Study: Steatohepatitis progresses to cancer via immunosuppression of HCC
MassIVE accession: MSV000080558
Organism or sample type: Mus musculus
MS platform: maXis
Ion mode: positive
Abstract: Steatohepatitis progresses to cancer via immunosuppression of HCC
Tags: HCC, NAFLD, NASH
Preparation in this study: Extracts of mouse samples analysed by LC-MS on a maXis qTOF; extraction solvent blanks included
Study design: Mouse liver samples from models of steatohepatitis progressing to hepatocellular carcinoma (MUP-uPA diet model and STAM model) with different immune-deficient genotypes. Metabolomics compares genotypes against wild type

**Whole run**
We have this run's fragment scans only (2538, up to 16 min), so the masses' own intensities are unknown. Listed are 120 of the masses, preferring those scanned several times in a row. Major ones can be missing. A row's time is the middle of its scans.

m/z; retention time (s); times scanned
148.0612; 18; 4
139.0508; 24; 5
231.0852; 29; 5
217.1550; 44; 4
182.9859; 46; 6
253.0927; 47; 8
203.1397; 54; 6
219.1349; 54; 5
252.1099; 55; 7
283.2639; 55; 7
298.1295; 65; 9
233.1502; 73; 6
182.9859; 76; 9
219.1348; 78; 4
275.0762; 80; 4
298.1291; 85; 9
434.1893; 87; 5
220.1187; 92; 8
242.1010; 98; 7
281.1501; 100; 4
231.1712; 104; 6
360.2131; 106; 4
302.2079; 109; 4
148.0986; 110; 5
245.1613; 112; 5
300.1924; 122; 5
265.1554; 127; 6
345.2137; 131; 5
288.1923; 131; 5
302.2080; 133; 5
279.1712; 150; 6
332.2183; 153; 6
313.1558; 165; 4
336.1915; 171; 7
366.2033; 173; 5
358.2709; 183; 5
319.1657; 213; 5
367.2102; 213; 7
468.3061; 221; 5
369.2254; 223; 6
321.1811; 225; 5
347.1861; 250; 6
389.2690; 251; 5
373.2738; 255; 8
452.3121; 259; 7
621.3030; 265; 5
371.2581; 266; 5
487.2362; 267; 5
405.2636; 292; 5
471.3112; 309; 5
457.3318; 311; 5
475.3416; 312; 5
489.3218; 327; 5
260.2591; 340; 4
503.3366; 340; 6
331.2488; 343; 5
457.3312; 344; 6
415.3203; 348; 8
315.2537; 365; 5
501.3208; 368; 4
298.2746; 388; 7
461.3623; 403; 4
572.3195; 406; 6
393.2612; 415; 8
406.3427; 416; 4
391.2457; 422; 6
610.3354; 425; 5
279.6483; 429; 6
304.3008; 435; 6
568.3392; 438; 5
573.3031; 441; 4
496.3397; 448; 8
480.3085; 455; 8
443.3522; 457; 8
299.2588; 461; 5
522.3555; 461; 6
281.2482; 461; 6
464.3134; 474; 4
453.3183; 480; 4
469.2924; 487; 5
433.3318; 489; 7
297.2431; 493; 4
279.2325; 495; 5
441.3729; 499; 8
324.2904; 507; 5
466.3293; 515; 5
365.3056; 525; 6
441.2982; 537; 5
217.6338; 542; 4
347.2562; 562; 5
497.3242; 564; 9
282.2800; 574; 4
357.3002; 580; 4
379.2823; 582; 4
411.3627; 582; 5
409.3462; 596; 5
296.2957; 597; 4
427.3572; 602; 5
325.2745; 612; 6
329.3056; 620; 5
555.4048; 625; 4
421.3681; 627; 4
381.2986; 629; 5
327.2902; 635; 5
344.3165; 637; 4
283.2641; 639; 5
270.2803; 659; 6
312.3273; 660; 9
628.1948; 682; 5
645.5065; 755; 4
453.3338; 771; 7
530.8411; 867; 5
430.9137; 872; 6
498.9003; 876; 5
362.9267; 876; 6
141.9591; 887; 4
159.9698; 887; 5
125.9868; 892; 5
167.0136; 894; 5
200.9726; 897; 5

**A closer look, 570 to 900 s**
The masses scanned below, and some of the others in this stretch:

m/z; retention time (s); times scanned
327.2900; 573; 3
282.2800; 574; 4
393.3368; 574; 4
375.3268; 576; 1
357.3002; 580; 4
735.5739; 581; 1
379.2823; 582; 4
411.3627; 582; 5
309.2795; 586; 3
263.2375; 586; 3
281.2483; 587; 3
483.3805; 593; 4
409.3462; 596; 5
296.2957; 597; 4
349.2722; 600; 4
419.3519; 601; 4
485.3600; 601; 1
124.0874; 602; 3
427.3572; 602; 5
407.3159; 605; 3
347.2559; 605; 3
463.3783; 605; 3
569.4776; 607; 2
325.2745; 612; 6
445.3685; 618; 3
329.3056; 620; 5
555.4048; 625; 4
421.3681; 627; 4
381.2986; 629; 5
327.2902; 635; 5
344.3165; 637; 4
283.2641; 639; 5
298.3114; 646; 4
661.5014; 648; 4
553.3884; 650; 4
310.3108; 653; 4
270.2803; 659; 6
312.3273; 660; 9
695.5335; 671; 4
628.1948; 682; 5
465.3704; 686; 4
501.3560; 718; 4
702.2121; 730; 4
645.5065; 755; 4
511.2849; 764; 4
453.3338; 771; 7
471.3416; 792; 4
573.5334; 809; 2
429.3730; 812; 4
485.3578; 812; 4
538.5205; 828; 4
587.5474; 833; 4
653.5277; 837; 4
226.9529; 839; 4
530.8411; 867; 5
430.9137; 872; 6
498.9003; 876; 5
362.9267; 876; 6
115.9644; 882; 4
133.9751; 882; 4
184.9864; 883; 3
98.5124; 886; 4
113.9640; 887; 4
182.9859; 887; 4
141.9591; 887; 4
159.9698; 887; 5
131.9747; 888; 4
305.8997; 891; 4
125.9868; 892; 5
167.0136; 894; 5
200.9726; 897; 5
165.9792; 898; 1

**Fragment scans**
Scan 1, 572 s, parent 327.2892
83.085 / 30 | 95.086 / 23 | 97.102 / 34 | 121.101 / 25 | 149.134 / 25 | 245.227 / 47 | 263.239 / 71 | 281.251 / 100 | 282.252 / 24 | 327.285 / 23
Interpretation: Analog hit: FA 18:2 ethyl ester | [M+H]+ | delta +18.0106 | +H2O. Ion formula C20H39O3+. The scaffold is a hypothesis.
Annotated peaks:
281.251 C18H33O2+ (C2H6O lost)
263.239 C18H31O+
245.227 C18H29+
149.134 C11H17+
121.101 C9H13+
97.102 C7H13+
95.086 C7H11+
83.085 C6H11+

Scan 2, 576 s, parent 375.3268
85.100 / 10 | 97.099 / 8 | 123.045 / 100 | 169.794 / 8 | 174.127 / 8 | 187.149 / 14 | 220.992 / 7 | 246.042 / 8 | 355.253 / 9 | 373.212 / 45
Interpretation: Fragments with one fitting formula: 85.100 C6H13+. Formula: undetermined. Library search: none.

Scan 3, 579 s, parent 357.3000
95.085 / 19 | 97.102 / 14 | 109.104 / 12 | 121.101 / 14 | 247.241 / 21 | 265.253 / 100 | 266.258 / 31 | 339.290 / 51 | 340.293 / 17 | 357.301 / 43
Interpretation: C21H41O4+; most likely C21H40O4 as [M+H]+. No structure assigned. Likely class: Glycerolipids.
Annotated peaks:
357.301 C21H41O4+ (precursor)
339.290 C21H39O3+ (H2O lost)
265.253 C18H33O+ (C3H8O3 lost)
247.241 C18H31+
121.101 C9H13+
97.102 C7H13+
95.085 C7H11+

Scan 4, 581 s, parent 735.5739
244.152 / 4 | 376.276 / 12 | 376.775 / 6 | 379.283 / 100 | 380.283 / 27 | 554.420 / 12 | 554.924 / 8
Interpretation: Elutes with scan 3, and the two masses fit one molecule, C21H40O4, as [M+H]+ there and [2M+Na]+ here. That would make the ion C42H80NaO8+.

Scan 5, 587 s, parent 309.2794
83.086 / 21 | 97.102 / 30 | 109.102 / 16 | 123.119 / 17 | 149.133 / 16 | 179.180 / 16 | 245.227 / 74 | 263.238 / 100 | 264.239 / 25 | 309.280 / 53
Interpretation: C20H37O2+; most likely C20H36O2 as [M+H]+. No structure assigned. Likely class: Fatty Acyls.
Annotated peaks:
309.280 C20H37O2+ (precursor)
263.238 C18H31O+ (C2H6O lost)
245.227 C18H29+
179.180 C13H23+
149.133 C11H17+
109.102 C8H13+
97.102 C7H13+
83.086 C6H11+

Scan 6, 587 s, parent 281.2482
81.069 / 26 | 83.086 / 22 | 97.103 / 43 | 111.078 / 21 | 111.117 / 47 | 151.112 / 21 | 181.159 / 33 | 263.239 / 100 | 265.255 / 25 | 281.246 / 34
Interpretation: The ion is C18H33O2+.
Annotated peaks:
281.246 C18H33O2+ (precursor)
263.239 C18H31O+ (H2O lost)
181.159 C12H21O+
151.112 C10H15O+
111.117 C8H15+
83.086 C6H11+
81.069 C6H9+

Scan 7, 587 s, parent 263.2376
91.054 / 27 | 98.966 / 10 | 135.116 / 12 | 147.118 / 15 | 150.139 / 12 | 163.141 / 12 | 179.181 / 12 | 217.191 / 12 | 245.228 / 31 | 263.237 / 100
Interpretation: The ion is C18H31O+.
Annotated peaks:
263.237 C18H31O+ (precursor)
245.228 C18H29+ (H2O lost)
179.181 C13H23+ (C5H8O lost)
147.118 C11H15+
135.116 C10H15+
91.054 C7H7+

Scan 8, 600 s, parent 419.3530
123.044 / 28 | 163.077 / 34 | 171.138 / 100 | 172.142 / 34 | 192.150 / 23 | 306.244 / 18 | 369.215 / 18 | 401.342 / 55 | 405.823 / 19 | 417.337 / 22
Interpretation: Ion formula probably C27H47O3+.

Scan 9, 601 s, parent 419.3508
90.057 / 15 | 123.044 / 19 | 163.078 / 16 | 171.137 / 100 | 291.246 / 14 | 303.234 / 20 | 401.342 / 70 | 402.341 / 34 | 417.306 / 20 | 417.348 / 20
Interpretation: Ion formula probably C27H47O3+. A better scan would help confirm this.
Annotated peaks:
401.342 C27H45O2+ (H2O lost)
303.234 C20H31O2+
171.137 C10H19O2+
123.044 C7H7O2+

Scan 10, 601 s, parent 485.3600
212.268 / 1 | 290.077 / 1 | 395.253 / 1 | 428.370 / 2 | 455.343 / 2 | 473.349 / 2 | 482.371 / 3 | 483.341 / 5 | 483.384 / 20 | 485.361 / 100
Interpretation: Ion formula probably C29H50NaO4+. This ion alone may not settle the call.

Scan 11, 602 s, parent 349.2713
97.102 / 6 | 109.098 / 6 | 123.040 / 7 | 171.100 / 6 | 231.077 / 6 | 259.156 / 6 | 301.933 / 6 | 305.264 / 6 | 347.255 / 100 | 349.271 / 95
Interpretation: Ion formula probably C22H37O3+. A better scan would help confirm this.

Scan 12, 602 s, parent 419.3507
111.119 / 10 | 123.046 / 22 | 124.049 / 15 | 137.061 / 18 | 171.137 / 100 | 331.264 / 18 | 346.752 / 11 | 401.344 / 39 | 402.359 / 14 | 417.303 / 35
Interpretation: Ion formula probably C27H47O3+. A better scan would help confirm this.
Annotated peaks:
401.344 C27H45O2+ (H2O lost)
331.264 C22H35O2+ (C5H12O lost)
171.137 C10H19O2+
137.061 C8H9O2+
111.119 C8H15+

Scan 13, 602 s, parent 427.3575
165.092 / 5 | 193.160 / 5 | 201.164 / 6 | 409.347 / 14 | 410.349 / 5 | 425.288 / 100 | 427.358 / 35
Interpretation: The ion is C29H47O2+. Some main peaks are unassigned, so the spectrum may be mixed.

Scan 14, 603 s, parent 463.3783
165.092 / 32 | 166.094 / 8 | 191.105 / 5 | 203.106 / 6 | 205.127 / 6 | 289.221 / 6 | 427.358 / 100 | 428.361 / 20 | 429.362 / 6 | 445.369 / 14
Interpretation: Tentatively Cc1c(C)c2c(c(C)c1O)CCC(C)(CCCC(C)CCCC(C)(O)CCCC(C)(C)O)O2 or a related isomer (C29H50O4, [M+H]+). Likely class: Prenol lipids.
Annotated peaks:
445.369 C29H49O3+ (H2O lost)
427.358 C29H47O2+ (2 H2O lost)
203.106 C13H15O2+
165.092 C10H13O2+
Structure candidates for C29H50O4 [M+H]+, most likely first:
Cc1c(C)c2c(c(C)c1O)CCC(C)(CCCC(C)CCCC(C)(O)CCCC(C)(C)O)O2: 0.37
CC1=C(C)C(=O)C(CCC(C)(O)CCCC(C)CCCC(C)CCCC(C)(C)O)=C(C)C1=O: 0.10
Cc1c(C)c2c(c(C)c1O)CCC(C)(CCCC(C)CC(O)CC(C)CCCC(C)(C)O)O2: 0.09
Cc1c(C)c2c(c(C)c1O)CC(O)C(C)(CCCC(C)CCCC(C)CCCC(C)CO)O2 (in silico): 0.04
none of these: 0.40

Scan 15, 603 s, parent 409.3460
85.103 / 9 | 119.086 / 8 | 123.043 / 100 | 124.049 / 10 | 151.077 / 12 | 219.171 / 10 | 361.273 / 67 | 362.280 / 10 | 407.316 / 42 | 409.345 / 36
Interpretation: Ion formula probably C29H45O+. A better scan would help confirm this. Some main peaks are unassigned, so the spectrum may be mixed.

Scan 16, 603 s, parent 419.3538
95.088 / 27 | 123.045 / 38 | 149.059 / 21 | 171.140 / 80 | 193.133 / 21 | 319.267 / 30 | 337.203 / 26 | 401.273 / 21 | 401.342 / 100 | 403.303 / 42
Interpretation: Ion formula probably C27H47O3+. Some main peaks are unassigned, so the spectrum may be mixed.

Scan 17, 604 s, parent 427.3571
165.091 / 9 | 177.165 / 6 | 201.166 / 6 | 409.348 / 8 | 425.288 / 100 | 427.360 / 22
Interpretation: The ion is C29H47O2+. A better scan would help confirm this. Some main peaks are unassigned, so the spectrum may be mixed.

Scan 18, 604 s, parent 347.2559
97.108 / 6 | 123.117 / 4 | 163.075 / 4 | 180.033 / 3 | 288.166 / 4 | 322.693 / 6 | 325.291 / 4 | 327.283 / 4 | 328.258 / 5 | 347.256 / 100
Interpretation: Ion formula probably C20H36NaO3+. A better scan would help confirm this.

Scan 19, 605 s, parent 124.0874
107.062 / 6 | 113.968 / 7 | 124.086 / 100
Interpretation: The ion is C6H10N3+. A better scan would help confirm this.

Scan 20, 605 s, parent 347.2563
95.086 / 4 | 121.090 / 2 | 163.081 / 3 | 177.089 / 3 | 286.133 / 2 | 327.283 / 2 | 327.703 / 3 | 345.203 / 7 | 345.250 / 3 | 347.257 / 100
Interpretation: Ion formula probably C20H36NaO3+. A better scan would help confirm this.

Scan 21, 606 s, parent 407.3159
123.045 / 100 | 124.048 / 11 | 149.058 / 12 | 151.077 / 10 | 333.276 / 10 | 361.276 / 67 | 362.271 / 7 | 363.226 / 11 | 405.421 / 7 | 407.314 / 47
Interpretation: Ion formula probably C25H43O4+.
Annotated peaks:
407.314 C25H43O4+ (precursor)
361.276 C23H37O3+ (C2H6O lost)
151.077 C9H11O2+
123.045 C7H7O2+

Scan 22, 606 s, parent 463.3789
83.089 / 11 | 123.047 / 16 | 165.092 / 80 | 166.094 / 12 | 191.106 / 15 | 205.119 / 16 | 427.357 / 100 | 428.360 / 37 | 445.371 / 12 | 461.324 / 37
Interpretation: Ion formula probably C29H51O4+.
Annotated peaks:
445.371 C29H49O3+ (H2O lost)
427.357 C29H47O2+ (2 H2O lost)
191.106 C12H15O2+
165.092 C10H13O2+

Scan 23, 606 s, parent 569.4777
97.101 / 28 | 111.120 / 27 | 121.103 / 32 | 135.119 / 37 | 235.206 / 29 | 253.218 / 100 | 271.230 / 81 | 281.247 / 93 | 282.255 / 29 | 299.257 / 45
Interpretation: Ion formula probably C34H65O6+.
Annotated peaks:
299.257 C18H35O3+
281.247 C18H33O2+
253.218 C16H29O2+
235.206 C16H27O+
121.103 C9H13+
97.101 C7H13+

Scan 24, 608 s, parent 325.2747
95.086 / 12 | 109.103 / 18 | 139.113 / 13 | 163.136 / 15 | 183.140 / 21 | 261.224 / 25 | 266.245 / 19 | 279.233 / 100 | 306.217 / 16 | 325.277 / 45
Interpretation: Ion formula probably C20H37O3+.
Annotated peaks:
325.277 C20H37O3+ (precursor)
279.233 C18H31O2+ (C2H6O lost)
261.224 C18H29O+
139.113 C9H15O+
109.103 C8H13+
95.086 C7H11+

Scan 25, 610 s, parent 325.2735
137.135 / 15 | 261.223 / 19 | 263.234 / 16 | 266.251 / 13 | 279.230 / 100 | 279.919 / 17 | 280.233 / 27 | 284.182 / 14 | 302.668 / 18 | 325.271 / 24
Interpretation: Ion formula probably C20H37O3+. Some main peaks are unassigned, so the spectrum may be mixed.

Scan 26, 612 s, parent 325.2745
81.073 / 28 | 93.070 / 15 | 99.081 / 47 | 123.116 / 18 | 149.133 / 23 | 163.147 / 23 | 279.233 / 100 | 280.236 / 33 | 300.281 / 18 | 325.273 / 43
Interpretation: Ion formula probably C20H37O3+.
Annotated peaks:
325.273 C20H37O3+ (precursor)
279.233 C18H31O2+ (C2H6O lost)
149.133 C11H17+
123.116 C9H15+
99.081 C6H11O+
93.070 C7H9+

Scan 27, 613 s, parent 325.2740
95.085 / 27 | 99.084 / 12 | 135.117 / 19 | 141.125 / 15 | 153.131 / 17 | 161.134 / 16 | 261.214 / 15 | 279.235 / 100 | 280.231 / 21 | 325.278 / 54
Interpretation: Ion formula probably C20H37O3+.
Annotated peaks:
325.278 C20H37O3+ (precursor)
279.235 C18H31O2+ (C2H6O lost)
161.134 C12H17+
135.117 C10H15+
95.085 C7H11+

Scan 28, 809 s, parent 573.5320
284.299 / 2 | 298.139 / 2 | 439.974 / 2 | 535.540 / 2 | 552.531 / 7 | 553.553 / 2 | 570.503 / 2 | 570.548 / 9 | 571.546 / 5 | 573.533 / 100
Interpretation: Formula: undetermined. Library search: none.

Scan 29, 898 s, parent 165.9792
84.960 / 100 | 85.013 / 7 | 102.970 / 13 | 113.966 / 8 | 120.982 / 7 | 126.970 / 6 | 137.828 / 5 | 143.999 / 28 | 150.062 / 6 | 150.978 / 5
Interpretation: Reads as inorganic or metal-containing ion.

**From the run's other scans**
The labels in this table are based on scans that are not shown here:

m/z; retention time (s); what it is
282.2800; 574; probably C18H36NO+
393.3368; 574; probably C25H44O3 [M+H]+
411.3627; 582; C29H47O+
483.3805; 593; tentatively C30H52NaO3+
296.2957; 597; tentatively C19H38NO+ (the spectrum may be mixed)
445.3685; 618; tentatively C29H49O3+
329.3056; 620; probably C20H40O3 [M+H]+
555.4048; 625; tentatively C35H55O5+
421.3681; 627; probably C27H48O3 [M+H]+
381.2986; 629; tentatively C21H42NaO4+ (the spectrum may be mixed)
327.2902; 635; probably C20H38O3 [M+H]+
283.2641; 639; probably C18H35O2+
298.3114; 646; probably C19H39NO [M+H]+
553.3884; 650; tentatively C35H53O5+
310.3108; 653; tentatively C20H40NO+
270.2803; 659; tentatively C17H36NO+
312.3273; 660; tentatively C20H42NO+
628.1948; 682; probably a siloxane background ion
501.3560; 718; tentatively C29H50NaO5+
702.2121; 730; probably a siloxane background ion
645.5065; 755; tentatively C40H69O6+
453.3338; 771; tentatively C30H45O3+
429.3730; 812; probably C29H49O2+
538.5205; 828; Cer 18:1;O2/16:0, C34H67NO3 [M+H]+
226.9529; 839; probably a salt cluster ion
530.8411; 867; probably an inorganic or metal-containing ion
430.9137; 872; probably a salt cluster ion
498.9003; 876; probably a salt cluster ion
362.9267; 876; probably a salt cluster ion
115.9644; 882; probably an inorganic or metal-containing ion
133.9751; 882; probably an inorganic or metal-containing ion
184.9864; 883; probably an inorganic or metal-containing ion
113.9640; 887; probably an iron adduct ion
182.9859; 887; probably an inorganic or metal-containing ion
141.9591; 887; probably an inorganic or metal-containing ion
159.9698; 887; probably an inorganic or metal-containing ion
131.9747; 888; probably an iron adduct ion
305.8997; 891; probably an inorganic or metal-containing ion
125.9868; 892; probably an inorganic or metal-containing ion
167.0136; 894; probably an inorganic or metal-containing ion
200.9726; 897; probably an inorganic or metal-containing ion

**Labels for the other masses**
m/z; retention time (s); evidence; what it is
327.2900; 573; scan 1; C20H39O3+
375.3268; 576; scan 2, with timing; probably [M+H-H2O]+ of the molecule that gives 393.3368 (C25H44O3)
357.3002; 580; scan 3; probably C21H40O4 [M+H]+
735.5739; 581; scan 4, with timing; probably [2M+Na]+ of the molecule that gives 357.3002 (C21H40O4)
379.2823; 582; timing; probably [M+Na]+ of the molecule that gives 357.3002 (C21H40O4)
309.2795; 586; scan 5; probably C20H36O2 [M+H]+
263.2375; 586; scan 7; C18H31O+
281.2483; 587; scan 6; C18H33O2+
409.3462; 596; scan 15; tentatively C29H45O+ (the spectrum may be mixed)
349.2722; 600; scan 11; tentatively C22H37O3+
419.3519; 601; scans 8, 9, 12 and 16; tentatively C27H47O3+
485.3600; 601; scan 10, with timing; probably [M+Na]+ of the molecule that gives 463.3783 (C29H50O4)
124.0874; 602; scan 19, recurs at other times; probably C6H10N3+ (perhaps background, or a peak's tail)
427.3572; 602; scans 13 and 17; probably C29H47O2+ (the spectrum may be mixed)
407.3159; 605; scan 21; tentatively C25H43O4+
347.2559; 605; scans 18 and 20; tentatively C20H36NaO3+
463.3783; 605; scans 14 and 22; tentatively Cc1c(C)c2c(c(C)c1O)CCC(C)(CCCC(C)CCCC(C)(O)CCCC(C)(C)O)O2 or an isomer, C29H50O4 [M+H]+
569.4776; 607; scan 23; tentatively C34H65O6+
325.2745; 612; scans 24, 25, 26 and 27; tentatively C20H37O3+
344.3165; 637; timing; probably [M+NH4]+ of the molecule that gives 327.2902 (C20H38O3)
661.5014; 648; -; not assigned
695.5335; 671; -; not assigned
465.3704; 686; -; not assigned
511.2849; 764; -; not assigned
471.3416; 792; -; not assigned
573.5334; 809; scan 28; not assigned
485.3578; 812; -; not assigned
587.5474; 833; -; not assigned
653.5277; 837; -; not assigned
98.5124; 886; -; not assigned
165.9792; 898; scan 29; probably an inorganic or metal-containing ion

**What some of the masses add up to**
- At 574 s, 2 masses probably come from one molecule, C25H44O3: 393.3368 [M+H]+ and 375.3268 [M+H-H2O]+.
- At 580 s, 3 masses probably come from one molecule, C21H40O4: 357.3002 [M+H]+, 379.2823 [M+Na]+ and 735.5739 [2M+Na]+.
- At 605 s, 2 masses probably come from one molecule, tentatively Cc1c(C)c2c(c(C)c1O)CCC(C)(CCCC(C)CCCC(C)(O)CCCC(C)(C)O)O2 or an isomer (C29H50O4): 463.3783 [M+H]+ and 485.3600 [M+Na]+.
- At 635 s, 2 masses probably come from one molecule, C20H38O3: 327.2902 [M+H]+ and 344.3165 [M+NH4]+.